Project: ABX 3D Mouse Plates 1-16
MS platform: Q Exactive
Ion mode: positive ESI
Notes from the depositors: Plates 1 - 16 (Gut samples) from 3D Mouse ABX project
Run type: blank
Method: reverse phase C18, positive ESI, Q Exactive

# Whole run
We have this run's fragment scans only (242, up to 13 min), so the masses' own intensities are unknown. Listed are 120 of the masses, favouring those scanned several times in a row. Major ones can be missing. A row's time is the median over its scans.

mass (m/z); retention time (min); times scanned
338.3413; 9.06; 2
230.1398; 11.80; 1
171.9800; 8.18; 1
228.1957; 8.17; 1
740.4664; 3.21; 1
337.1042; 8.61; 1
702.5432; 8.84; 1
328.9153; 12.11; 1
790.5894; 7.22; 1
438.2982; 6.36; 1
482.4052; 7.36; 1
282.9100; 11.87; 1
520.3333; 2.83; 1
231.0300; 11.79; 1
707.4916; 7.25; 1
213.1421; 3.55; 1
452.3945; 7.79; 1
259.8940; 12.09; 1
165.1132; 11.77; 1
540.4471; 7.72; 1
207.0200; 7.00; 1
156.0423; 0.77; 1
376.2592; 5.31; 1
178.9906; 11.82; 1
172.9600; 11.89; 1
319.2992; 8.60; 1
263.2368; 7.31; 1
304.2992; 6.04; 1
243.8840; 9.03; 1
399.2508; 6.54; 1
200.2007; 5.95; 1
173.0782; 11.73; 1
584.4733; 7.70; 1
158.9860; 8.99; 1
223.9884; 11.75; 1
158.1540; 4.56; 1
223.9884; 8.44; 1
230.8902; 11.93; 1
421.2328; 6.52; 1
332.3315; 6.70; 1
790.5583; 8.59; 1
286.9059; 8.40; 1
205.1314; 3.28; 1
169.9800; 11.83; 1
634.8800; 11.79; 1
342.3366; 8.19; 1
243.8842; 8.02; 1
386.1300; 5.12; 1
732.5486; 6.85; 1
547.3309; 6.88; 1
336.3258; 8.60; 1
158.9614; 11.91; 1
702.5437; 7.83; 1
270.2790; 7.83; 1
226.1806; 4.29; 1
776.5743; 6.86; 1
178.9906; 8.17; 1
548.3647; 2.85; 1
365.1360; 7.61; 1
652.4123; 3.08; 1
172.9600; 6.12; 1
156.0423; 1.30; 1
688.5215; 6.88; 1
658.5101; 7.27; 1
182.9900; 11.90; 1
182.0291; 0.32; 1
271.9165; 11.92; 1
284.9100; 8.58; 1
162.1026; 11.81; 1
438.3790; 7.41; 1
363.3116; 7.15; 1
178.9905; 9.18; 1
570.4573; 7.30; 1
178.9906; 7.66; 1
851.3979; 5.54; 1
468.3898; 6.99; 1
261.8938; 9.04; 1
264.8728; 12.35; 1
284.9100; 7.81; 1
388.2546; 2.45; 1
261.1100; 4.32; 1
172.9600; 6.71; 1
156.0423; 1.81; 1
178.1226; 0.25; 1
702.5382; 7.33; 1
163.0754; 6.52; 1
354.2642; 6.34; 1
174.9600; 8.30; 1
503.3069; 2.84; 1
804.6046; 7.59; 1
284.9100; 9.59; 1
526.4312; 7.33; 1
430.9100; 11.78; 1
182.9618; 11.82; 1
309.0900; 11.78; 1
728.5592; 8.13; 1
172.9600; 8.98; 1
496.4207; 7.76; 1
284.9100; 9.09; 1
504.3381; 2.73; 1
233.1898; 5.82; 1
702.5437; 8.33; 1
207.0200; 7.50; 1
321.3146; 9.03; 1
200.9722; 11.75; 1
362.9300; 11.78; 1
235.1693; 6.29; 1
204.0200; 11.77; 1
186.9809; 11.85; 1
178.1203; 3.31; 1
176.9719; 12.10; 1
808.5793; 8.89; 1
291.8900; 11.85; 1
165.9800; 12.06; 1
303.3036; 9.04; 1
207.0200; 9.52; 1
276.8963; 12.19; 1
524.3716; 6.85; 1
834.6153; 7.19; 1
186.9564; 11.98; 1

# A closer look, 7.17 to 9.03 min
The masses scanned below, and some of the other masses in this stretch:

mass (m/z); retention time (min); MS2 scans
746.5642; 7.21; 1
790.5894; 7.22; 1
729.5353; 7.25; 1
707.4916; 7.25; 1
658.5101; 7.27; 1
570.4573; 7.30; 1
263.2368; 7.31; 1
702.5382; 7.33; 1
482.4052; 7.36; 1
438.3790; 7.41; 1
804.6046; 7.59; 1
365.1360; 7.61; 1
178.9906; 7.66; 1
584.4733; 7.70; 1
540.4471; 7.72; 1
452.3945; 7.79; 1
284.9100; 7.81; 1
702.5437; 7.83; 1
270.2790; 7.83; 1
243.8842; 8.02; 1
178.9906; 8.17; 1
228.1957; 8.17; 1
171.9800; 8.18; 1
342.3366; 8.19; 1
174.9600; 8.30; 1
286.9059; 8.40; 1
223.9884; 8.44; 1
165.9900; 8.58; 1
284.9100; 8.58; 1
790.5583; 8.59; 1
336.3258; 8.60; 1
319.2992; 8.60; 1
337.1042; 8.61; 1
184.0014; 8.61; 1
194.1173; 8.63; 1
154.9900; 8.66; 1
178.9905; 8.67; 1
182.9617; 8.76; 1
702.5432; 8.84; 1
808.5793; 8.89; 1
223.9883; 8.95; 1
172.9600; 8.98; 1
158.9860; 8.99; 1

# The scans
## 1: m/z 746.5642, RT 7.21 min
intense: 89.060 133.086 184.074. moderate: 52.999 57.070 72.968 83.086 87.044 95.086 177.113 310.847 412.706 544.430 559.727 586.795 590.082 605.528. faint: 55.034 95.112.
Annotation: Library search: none. No formula scored well. Low-mass fragments fit 95.086 C7H11+, 89.060 C4H9O2+, 87.044 C4H7O2+, 83.086 C6H11+, 57.070 C4H9+. Commonly read as 89.060 (polyethylene glycol unit), though other structures fit.

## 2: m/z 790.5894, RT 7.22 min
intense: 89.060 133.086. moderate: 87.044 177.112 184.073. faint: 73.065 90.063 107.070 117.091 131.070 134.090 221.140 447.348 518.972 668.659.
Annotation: Tentative composition C39H84NO14+.
Fragment ions: 87.044 = C4H7O2+; 89.060 = C4H9O2+; 131.070 = C6H11O3+; 133.086 = C6H13O3+; 177.112 = C8H17O4+
Candidates for C39H80O14 [M+NH4]+, with the chance of each: CCCCCCCCCCCCCOCCOCCOCCOCCOCCOCCOCCOCCOCCOCCOCCOCCOCCO: 0.47; not listed: 0.53

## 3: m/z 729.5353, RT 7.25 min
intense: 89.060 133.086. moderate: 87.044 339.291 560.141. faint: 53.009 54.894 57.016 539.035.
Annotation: C37H77O13+; most likely C37H76O13 as [M+H]+. No structure assigned. Likely class: Organooxygen compounds. A better scan would help confirm this.
Fragment ions: 87.044 = C4H7O2+; 89.060 = C4H9O2+; 133.086 = C6H13O3+; 339.291 = C21H39O3+
Candidates for C37H76O13 [M+H]+, with the chance of each: CCCCCCCCCCCCCOCCOCCOCCOCCOCCOCCOCCOCCOCCOCCOCCOCCO: 0.17; not listed: 0.83

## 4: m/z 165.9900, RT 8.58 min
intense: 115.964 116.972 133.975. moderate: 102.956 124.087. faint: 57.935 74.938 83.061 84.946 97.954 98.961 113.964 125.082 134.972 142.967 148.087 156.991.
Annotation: Likely inorganic or metal-containing ion.

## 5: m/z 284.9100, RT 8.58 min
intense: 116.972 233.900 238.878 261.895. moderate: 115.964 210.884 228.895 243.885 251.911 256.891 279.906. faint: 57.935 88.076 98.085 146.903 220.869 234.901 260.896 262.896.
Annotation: Likely inorganic or metal-containing ion.

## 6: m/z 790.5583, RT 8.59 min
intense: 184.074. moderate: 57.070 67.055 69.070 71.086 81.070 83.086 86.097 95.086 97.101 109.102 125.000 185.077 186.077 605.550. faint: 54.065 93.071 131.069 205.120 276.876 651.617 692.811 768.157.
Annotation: C42H81NO10P+; most likely C42H80NO10P as [M+H]+. No structure assigned. Likely class: Glycerophospholipids.
Fragment ions: 57.070 = C4H9+; 67.055 = C5H7+; 69.070 = C5H9+; 71.086 = C5H11+; 81.070 = C6H9+; 83.086 = C6H11+; 86.097 = C5H12N+; 95.086 = C7H11+; 97.101 = C7H13+; 109.102 = C8H13+; 125.000 = C2H6O4P+; 184.074 = C5H15NO4P+; 605.550 = C39H73O4+ (C3H8NO6P lost)

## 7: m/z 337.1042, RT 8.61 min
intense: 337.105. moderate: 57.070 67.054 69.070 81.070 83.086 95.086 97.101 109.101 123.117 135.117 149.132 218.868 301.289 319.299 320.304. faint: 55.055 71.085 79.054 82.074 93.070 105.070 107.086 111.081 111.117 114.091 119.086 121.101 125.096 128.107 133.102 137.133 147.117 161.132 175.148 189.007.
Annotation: C18H18NaO5+; most likely C18H18O5 as [M+Na]+. No structure assigned.
Fragment ions: 55.055 = C4H7+; 57.070 = C4H9+; 67.054 = C5H7+; 69.070 = C5H9+; 71.085 = C5H11+; 79.054 = C6H7+; 81.070 = C6H9+; 83.086 = C6H11+; 93.070 = C7H9+; 95.086 = C7H11+; 97.101 = C7H13+; 105.070 = C8H9+; 107.086 = C8H11+; 109.101 = C8H13+; 111.081 = C7H11O+; 119.086 = C9H11+; 121.101 = C9H13+; 125.096 = C8H13O+; 133.102 = C10H13+; 135.117 = C10H15+; 147.117 = C11H15+ (C7H3NaO5 lost); 337.105 = precursor

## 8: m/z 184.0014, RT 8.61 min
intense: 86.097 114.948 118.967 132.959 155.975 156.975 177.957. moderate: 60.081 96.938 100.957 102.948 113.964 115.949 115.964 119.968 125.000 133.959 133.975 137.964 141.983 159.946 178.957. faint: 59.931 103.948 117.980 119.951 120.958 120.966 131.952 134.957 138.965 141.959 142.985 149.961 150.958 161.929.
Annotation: Likely inorganic or metal-containing ion.

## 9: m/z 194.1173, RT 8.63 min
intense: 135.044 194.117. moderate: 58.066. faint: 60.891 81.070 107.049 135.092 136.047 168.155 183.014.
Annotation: Tentatively (4-carboxyphenyl)methyl-trimethylazanium, C[N+](C)(C)Cc1ccc(C(=O)O)cc1 (C11H16NO2, [M]+).
Fragment ions: 58.066 = C3H8N+ (C8H8O2 lost); 135.044 = C8H7O2+ (C3H9N lost); 194.117 = precursor
Candidates for C11H16NO2 [M]+, with the chance of each: (4-carboxyphenyl)methyl-trimethylazanium, C[N+](C)(C)Cc1ccc(C(=O)O)cc1: 0.58; (3-carboxyphenyl)methyl-trimethylazanium, C[N+](C)(C)Cc1cccc(C(=O)O)c1: 0.06; not listed: 0.36

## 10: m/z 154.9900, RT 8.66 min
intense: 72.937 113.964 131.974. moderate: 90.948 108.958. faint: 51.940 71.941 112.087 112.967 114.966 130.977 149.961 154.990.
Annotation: Likely inorganic or metal-containing ion.

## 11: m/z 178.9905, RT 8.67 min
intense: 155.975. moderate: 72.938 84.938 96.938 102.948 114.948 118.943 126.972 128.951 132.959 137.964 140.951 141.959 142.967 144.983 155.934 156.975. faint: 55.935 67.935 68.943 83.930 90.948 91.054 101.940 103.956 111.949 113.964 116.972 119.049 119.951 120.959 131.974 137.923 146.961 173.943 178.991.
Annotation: Likely inorganic or metal-containing ion.

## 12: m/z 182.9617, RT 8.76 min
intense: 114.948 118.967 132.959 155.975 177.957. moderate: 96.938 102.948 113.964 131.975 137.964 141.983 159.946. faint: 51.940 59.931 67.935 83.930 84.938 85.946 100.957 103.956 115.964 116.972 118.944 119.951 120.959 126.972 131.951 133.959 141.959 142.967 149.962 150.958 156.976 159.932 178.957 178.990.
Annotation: Likely inorganic or metal-containing ion.

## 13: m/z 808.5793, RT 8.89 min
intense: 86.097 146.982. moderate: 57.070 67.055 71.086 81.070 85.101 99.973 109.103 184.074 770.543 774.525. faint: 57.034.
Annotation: Tentative composition C44H84NNaO8P+.
Fragment ions: 57.034 = C3H5O+; 57.070 = C4H9+; 67.055 = C5H7+; 71.086 = C5H11+; 81.070 = C6H9+; 85.101 = C6H13+; 86.097 = C5H12N+; 146.982 = C2H5NaO4P+

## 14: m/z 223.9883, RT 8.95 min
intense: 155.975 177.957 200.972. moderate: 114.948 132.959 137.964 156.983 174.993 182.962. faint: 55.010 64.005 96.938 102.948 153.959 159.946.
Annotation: Likely inorganic or metal-containing ion.

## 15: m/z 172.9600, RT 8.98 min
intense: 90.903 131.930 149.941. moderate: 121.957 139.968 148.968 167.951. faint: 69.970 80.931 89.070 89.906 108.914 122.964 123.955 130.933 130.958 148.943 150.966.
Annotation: Likely inorganic or metal-containing ion.

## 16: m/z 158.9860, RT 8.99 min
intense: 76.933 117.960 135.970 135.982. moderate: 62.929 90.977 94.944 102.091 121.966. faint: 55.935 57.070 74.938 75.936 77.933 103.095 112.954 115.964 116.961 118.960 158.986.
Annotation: Likely inorganic or metal-containing ion.

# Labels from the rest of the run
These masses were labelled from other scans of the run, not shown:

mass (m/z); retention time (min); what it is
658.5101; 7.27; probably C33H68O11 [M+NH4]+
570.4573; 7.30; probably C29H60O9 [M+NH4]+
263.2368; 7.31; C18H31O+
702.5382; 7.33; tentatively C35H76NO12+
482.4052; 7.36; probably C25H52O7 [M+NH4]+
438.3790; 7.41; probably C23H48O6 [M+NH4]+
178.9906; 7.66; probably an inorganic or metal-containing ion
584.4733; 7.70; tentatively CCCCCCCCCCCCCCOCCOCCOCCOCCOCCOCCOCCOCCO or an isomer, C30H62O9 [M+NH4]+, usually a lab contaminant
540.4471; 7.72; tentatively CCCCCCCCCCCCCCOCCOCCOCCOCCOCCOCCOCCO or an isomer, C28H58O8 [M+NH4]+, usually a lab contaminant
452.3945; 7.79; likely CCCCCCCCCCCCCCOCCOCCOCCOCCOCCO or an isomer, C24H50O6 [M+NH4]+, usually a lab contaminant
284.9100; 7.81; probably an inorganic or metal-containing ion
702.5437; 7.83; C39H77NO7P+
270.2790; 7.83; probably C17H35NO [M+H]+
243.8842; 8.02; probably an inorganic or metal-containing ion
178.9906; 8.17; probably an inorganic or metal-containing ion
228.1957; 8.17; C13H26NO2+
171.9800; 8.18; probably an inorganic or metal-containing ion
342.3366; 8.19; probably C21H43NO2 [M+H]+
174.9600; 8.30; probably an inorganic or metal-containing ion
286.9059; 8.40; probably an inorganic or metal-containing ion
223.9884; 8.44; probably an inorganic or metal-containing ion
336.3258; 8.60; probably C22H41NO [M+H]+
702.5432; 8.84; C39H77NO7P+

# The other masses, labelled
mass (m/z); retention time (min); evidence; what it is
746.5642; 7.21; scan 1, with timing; probably [M+NH4]+ of the molecule that gives 729.5353 (C37H76O13)
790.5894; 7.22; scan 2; tentatively C39H84NO14+
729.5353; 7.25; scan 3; probably C37H76O13 [M+H]+
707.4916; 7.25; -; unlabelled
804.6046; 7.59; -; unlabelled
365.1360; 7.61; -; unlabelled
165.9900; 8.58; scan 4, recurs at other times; probably an inorganic or metal-containing ion (perhaps background, or a peak's tail)
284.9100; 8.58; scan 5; probably an inorganic or metal-containing ion
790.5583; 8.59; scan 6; probably C42H80NO10P [M+H]+
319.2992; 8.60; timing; probably [M+H-NH3]+ of the molecule that gives 336.3258 (C22H41NO)
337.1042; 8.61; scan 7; probably C18H18O5 [M+Na]+
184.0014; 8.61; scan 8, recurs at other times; probably an inorganic or metal-containing ion (perhaps background, or a peak's tail)
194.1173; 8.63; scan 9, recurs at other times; tentatively (4-carboxyphenyl)methyl-trimethylazanium, C11H16NO2 [M]+, usually a lab contaminant (perhaps background, or a peak's tail)
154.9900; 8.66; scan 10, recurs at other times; probably an inorganic or metal-containing ion (perhaps background, or a peak's tail)
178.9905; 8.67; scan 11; probably an inorganic or metal-containing ion
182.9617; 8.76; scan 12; probably an inorganic or metal-containing ion
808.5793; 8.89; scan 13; tentatively C44H84NNaO8P+
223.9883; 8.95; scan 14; probably an inorganic or metal-containing ion
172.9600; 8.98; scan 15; probably an inorganic or metal-containing ion
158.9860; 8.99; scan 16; probably an inorganic or metal-containing ion

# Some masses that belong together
- At 7.25 min, 2 masses probably come from one molecule, C37H76O13: 729.5353 [M+H]+ and 746.5642 [M+NH4]+.
- At 8.60 min, 2 masses probably come from one molecule, C22H41NO: 336.3258 [M+H]+ and 319.2992 [M+H-NH3]+.